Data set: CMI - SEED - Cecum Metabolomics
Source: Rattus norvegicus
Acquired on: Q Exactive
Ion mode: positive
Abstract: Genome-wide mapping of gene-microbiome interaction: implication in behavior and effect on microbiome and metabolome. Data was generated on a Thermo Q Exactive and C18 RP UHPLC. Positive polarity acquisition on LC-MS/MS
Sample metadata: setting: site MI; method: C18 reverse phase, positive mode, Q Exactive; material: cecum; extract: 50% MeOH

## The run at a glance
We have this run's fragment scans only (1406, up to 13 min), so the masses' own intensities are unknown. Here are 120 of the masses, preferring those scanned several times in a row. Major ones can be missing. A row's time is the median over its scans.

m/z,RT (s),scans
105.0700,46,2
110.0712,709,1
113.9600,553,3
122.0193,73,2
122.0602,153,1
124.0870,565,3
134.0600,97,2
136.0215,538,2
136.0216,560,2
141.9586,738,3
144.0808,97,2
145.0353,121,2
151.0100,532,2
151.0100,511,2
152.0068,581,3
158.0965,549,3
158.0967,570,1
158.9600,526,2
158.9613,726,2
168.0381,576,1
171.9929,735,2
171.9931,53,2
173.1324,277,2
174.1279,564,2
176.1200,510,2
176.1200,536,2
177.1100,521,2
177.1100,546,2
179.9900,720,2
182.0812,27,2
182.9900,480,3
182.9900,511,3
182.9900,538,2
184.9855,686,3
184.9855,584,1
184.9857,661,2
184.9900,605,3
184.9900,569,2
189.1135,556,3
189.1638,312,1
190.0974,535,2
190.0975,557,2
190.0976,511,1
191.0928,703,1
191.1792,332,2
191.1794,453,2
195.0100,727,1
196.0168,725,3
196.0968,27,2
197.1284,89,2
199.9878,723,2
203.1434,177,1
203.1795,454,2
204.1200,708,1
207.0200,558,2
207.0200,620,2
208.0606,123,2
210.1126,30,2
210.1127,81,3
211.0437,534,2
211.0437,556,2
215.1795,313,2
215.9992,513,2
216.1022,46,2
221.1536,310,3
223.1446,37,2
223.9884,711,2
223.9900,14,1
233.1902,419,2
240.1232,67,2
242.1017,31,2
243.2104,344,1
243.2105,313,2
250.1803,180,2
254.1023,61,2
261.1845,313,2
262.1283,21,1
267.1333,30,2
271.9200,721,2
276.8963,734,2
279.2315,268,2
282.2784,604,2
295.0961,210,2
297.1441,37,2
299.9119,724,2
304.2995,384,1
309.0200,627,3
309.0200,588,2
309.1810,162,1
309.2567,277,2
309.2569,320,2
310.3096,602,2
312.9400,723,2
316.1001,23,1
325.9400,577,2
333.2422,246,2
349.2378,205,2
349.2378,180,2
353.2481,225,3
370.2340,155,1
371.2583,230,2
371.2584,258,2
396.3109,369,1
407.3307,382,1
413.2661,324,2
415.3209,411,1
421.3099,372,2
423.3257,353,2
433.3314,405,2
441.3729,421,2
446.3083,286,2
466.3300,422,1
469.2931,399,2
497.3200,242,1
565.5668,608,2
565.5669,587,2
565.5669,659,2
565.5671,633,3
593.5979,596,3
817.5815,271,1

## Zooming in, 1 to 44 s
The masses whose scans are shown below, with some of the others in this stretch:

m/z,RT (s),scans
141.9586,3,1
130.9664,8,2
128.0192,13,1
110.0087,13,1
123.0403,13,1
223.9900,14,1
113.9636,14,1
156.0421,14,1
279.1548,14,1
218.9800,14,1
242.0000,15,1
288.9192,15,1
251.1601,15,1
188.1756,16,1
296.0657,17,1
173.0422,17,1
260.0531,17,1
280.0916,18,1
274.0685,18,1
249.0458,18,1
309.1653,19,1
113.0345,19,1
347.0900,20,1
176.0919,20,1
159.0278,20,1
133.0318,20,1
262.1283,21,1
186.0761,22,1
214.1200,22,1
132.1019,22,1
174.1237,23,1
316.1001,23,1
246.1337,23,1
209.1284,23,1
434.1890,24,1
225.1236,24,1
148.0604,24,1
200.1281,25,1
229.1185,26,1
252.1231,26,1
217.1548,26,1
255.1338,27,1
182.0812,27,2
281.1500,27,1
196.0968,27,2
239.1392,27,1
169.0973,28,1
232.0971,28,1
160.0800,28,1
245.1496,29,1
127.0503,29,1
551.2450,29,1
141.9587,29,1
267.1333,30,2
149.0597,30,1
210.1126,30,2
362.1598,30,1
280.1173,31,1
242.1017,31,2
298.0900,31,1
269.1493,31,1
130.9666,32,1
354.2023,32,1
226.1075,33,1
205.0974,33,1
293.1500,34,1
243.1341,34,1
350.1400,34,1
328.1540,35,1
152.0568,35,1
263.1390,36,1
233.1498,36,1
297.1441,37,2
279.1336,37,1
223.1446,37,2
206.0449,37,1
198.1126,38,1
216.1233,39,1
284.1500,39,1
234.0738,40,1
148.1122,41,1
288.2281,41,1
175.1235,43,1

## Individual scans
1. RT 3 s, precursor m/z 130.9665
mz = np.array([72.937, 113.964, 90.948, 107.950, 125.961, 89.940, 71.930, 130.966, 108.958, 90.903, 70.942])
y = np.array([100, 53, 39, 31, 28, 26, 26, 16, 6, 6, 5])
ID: Likely inorganic or metal-containing ion.

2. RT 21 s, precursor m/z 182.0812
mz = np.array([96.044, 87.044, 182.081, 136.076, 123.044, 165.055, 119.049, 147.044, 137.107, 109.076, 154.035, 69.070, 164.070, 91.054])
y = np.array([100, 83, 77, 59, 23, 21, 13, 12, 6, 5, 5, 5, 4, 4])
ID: The ion is C9H12NO3+.

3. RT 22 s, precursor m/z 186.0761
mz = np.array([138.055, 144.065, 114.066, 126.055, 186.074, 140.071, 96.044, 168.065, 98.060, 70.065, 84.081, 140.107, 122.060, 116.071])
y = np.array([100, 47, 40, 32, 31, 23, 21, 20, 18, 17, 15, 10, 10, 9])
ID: The ion is C8H12NO4+.
Ranked candidates: N-acetylglucosamine, CC(=O)NC1C(O)OC(CO)C(O)C1O as [M+H-2H2O]+, p=0.28; CC(=O)NC1=CC(O)C(CO)OC1O as [M+H-H2O]+, p=0.07; CC(=O)NC1C2OCC(O2)C(O)C1O as [M+H-H2O]+, p=0.06; N-Acetyl-D-Mannosamine, CC(=O)NC(C=O)C(O)C(O)C(O)CO as [M+H-2H2O]+, p=0.05; CC(=O)NC1C(O)OC2COC1C2O as [M+H-H2O]+, p=0.03; not listed, p=0.51

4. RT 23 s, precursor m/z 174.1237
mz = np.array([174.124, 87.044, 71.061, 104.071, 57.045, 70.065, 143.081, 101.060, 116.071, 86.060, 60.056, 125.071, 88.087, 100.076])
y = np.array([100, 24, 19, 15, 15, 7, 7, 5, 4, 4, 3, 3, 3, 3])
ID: C7H16N3O2+; most likely C7H15N3O2 as [M+H]+. No structure assigned.
Ranked candidates for C7H15N3O2 [M+H]+: CN=C(NC)NCCCC(=O)O (in silico), p=0.21; not listed, p=0.79

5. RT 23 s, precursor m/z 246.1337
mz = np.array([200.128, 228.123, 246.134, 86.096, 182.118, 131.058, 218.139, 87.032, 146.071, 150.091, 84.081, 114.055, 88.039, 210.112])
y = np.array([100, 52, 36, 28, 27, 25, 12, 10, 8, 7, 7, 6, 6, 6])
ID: The ion is C11H20NO5+.

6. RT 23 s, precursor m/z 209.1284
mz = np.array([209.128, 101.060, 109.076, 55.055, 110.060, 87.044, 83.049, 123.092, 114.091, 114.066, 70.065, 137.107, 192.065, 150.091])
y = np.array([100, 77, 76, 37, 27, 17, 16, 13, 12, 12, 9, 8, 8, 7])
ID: Ion formula probably C11H17N2O2+.

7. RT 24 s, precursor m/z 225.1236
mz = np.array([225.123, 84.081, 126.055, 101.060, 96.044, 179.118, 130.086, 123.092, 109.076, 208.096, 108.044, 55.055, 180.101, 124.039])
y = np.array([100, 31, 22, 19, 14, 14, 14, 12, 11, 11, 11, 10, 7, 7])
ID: C11H17N2O3+; most likely C11H16N2O3 as [M+H]+. No structure assigned.

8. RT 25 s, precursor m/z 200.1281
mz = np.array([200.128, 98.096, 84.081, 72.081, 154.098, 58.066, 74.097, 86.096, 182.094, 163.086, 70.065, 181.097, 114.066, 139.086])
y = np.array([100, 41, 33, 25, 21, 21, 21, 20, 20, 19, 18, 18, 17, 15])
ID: The ion is C10H18NO3+.

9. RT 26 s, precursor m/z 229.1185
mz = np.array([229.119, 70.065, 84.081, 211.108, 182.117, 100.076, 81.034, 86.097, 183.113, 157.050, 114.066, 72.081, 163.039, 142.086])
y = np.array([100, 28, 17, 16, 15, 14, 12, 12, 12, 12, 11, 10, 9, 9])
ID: The ion is C10H17N2O4+. Likely class: Carboxylic acids and derivatives.

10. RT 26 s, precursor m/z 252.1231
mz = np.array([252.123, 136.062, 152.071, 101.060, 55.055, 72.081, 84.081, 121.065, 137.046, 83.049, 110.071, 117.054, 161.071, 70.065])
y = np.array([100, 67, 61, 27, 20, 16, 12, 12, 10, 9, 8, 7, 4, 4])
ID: The ion is C13H18NO4+.

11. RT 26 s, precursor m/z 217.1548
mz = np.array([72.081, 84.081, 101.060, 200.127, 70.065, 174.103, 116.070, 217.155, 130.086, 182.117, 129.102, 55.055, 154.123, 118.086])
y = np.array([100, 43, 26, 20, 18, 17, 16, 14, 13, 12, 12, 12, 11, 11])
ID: C10H21N2O3+; most likely C10H20N2O3 as [M+H]+. No structure assigned.

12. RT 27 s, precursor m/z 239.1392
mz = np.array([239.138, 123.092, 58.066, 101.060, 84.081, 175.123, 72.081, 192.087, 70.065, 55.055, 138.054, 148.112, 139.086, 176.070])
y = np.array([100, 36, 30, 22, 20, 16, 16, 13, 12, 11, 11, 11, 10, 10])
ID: The ion is C12H19N2O3+.

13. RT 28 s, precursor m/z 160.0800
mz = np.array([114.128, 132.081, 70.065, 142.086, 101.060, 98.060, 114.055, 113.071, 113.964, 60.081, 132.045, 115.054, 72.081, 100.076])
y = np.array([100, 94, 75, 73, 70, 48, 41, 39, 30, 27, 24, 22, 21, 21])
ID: Fragments with one fitting formula: 100.076 C5H10NO+, 98.060 C5H8NO+, 72.081 C4H10N+, 70.065 C4H8N+, 60.081 C3H10N+.

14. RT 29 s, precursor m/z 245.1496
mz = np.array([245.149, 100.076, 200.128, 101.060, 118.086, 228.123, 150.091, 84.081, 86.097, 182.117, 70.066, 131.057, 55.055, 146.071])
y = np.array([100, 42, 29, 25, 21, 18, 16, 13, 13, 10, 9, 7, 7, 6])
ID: The ion is C11H21N2O4+.

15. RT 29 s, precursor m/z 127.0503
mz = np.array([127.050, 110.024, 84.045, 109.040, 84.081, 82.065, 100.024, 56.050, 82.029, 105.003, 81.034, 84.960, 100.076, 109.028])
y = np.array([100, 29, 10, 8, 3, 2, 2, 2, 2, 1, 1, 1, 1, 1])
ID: C5H6N2O2, seen as [M+H]+. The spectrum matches Thymine, Cc1c[nH]c(=O)[nH]c1=O (MSI level 2).

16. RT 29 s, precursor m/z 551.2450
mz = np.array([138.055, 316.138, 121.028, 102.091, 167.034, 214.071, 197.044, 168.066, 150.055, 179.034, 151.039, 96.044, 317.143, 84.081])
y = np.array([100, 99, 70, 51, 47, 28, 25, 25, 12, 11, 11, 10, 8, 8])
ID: Fragments with one fitting formula: 168.066 C8H10NO3+, 138.055 C7H8NO2+, 102.091 C5H12NO+, 96.044 C5H6NO+, 84.081 C5H10N+. Candidate ion formulas, none certain: C23H39N2O13+ 0.75.

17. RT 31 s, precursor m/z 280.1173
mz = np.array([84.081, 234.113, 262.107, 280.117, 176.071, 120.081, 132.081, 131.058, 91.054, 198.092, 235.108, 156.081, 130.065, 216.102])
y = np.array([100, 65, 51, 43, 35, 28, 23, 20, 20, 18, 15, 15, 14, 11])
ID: The ion is C14H18NO5+.

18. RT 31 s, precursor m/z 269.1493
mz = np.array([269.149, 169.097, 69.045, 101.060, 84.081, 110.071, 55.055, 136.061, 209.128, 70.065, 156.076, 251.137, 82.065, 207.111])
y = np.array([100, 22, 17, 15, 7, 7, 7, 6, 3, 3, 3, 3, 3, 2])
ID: The ion is C13H21N2O4+. This ion alone may not settle the call.

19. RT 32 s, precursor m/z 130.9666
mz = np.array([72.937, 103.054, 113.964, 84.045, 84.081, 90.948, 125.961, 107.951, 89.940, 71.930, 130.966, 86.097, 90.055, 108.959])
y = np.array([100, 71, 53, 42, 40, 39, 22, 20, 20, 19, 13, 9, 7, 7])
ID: Likely iron adduct ion: FeC2H5NO2+.

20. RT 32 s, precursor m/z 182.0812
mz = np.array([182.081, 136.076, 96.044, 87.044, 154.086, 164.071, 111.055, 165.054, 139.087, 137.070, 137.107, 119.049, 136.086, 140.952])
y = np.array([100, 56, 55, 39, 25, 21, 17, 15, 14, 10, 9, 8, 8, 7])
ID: Neutral losses: NH3 to 165.054, H2O to 164.071, CO to 154.086, CH2O2 to 136.076. Likely Tyrosine, NC(Cc1ccc(O)cc1)C(=O)O (C9H11NO3, [M+H]+).
Ranked candidates for C9H11NO3 [M+H]+: Tyrosine, NC(Cc1ccc(O)cc1)C(=O)O, p=0.82; not listed, p=0.18

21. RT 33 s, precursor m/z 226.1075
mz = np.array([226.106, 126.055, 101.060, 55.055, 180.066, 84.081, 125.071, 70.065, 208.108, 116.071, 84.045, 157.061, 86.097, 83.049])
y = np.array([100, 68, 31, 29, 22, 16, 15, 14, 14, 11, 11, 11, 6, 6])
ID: Neutral losses: C2H6O to 180.066. C11H16NO4+; most likely C11H15NO4 as [M+H]+. No structure assigned.
Ranked candidates for C11H15NO4 [M+H]+: 5-(3-hydroxy-2-methyl-4-oxo-1-pyridinyl)pentanoic acid, Cc1c(O)c(=O)ccn1CCCCC(=O)O, p=0.09; Cc1cc(O)cc(=O)n1CCCCC(=O)O (in silico), p=0.05; not listed, p=0.86

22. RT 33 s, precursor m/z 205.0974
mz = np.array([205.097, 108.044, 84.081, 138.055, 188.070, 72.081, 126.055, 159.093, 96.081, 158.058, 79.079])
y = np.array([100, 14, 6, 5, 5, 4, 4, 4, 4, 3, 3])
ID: Neutral losses: NH3 to 188.070, CH2O2 to 159.093. Likely Tryptophan, NC(Cc1c[nH]c2ccccc12)C(=O)O (C11H12N2O2, [M+H]+).
Ranked candidates for C11H12N2O2 [M+H]+: Tryptophan, NC(Cc1c[nH]c2ccccc12)C(=O)O, p=0.75; not listed, p=0.25

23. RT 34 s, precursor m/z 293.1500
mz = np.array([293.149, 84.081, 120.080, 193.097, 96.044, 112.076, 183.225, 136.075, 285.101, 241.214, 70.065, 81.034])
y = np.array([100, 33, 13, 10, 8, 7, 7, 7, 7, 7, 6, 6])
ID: Ion formula probably C15H21N2O4+.

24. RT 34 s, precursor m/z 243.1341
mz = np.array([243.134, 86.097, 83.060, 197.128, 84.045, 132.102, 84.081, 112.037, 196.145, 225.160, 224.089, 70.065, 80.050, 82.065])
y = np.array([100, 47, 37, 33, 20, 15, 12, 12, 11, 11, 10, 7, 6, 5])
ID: The ion is C11H19N2O4+.

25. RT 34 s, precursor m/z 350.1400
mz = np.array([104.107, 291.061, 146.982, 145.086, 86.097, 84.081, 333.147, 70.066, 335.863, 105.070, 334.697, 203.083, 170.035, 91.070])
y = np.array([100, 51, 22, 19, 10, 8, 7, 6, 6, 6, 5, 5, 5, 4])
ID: Fragments with one fitting formula: 145.086 C7H13O3+, 104.107 C5H14NO+, 86.097 C5H12N+, 84.081 C5H10N+, 70.066 C4H8N+.

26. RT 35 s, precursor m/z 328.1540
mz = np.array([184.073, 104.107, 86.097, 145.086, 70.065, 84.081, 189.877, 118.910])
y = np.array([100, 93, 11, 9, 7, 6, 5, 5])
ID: Level 4: C19H21NO4 | [M+H]+.

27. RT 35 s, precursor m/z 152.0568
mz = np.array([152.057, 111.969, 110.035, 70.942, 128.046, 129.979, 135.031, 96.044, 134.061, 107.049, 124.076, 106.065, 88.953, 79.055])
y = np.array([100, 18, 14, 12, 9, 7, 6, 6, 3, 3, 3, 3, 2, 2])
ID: Neutral losses: NH3 to 135.031. The ion is C5H6N5O+.

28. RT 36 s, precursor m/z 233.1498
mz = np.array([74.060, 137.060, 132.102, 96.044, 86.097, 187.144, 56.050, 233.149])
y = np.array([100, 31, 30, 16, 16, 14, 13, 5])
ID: C10H21N2O4+; most likely C10H20N2O4 as [M+H]+. No structure assigned. Likely class: Carboxylic acids and derivatives.

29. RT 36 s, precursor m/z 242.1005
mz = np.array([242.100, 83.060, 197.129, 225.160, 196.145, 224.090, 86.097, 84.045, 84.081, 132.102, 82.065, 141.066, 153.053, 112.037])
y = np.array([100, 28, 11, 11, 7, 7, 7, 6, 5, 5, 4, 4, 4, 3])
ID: Neutral losses: H2O to 224.090. The ion is C9H17NNaO5+.

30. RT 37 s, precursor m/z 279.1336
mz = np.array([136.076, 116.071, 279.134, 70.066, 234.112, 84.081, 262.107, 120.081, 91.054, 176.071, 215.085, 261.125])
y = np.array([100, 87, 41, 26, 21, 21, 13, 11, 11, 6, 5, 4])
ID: C14H18N2O4, seen as [M+H]+. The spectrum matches tyrosyl-proline, c1(CC(N)C(=O)N2CCCC2C(=O)O)ccc(O)cc1 (MSI level 2).

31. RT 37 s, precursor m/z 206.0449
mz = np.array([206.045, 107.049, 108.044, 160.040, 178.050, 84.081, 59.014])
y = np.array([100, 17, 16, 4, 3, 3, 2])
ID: Ion formula probably C10H8NO4+.
Ranked candidates for C10H7NO4 [M+H]+: xanthurenic acid, O=C(O)c1cc(O)c2cccc(O)c2n1, p=0.42; not listed, p=0.58

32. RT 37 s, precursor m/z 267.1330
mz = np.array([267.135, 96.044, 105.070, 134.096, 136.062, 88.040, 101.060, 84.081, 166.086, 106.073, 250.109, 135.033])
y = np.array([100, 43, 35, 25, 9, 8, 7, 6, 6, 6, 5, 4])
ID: Ion formula probably C13H19N2O4+. The call may need more than this one scan.

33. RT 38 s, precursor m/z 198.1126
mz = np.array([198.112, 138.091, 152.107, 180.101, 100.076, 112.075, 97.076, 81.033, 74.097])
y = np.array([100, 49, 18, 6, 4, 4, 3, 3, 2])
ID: The ion is C10H16NO3+.

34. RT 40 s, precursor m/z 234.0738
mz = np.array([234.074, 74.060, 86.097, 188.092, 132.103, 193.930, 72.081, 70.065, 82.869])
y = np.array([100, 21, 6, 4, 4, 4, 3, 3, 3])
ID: Ion formula probably C10H13NNaO4+. This ion alone may not settle the call.

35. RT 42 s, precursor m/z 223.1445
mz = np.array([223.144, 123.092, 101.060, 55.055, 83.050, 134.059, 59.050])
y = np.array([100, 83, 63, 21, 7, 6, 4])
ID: Ion formula probably C12H19N2O2+.

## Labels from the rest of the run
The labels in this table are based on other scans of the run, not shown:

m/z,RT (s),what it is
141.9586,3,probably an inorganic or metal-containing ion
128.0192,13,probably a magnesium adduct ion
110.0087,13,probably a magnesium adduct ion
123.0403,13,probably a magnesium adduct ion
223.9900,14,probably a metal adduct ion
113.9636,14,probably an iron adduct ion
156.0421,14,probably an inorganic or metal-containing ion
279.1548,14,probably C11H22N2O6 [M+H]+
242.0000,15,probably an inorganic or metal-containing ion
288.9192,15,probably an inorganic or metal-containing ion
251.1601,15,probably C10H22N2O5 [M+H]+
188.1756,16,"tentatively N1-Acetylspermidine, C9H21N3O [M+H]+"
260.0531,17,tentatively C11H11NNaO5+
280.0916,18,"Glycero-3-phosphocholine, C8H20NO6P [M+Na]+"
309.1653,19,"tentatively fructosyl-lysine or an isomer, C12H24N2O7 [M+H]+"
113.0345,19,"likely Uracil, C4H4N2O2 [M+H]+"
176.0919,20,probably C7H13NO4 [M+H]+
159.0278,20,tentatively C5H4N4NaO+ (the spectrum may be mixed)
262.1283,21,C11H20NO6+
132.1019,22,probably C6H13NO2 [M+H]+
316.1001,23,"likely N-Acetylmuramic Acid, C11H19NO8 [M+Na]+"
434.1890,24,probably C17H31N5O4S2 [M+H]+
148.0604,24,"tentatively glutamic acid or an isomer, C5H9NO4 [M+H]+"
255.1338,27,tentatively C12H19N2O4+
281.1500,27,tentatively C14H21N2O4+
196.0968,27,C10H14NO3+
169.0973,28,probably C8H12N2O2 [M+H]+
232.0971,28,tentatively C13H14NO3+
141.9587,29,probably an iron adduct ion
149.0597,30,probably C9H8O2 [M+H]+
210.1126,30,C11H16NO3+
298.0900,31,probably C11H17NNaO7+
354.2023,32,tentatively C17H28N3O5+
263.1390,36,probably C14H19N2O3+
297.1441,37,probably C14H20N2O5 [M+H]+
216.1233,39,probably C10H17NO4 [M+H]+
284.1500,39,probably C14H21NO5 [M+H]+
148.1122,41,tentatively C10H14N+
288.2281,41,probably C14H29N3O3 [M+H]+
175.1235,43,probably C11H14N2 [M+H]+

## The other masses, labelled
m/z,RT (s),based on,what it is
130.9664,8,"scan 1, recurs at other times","probably an inorganic or metal-containing ion (perhaps background, or a peak's tail)"
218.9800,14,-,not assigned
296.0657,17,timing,probably [M+K]+ of the molecule that gives 280.0916 (Glycero-3-phosphocholine)
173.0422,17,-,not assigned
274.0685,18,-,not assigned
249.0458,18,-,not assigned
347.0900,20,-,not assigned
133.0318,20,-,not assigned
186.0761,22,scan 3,C8H12NO4+
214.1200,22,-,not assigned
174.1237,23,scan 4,probably C7H15N3O2 [M+H]+
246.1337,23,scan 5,C11H20NO5+
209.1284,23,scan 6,tentatively C11H17N2O2+
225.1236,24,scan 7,probably C11H16N2O3 [M+H]+
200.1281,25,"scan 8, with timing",probably [M+H-NH3]+ of the molecule that gives 217.1548 (C10H20N2O3)
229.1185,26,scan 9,C10H17N2O4+
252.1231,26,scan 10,C13H18NO4+
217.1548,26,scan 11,probably C10H20N2O3 [M+H]+
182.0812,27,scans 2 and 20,"likely Tyrosine, C9H11NO3 [M+H]+"
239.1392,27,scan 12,C12H19N2O3+
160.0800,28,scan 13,not assigned
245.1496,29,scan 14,C11H21N2O4+
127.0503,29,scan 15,"putatively Thymine, C5H6N2O2 [M+H]+"
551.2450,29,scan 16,not assigned
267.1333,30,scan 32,tentatively C13H19N2O4+
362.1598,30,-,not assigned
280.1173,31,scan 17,C14H18NO5+
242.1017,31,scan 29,probably C9H17NNaO5+
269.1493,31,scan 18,probably C13H21N2O4+
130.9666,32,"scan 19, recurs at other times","probably an iron adduct ion (perhaps background, or a peak's tail)"
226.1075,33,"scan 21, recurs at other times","probably C11H15NO4 [M+H]+ (perhaps background, or a peak's tail)"
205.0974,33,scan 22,"likely Tryptophan, C11H12N2O2 [M+H]+"
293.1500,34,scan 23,tentatively C15H21N2O4+
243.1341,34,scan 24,C11H19N2O4+
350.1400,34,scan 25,not assigned
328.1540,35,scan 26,probably C19H21NO4 [M+H]+
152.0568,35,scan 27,probably C5H6N5O+
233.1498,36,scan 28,probably C10H20N2O4 [M+H]+
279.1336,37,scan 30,"putatively tyrosyl-proline, C14H18N2O4 [M+H]+"
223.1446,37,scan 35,tentatively C12H19N2O2+
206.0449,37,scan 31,tentatively C10H8NO4+
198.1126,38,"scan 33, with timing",probably [M+H-H2O]+ of the molecule that gives 216.1233 (C10H17NO4)
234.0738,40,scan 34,tentatively C10H13NNaO4+

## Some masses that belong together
- At 18 s, 2 masses probably come from one molecule, Glycero-3-phosphocholine (C8H20NO6P): 280.0916 [M+Na]+ and 296.0657 [M+K]+.
- At 26 s, 2 masses probably come from one molecule, C10H20N2O3: 217.1548 [M+H]+ and 200.1281 [M+H-NH3]+.
- At 39 s, 2 masses probably come from one molecule, C10H17NO4: 216.1233 [M+H]+ and 198.1126 [M+H-H2O]+.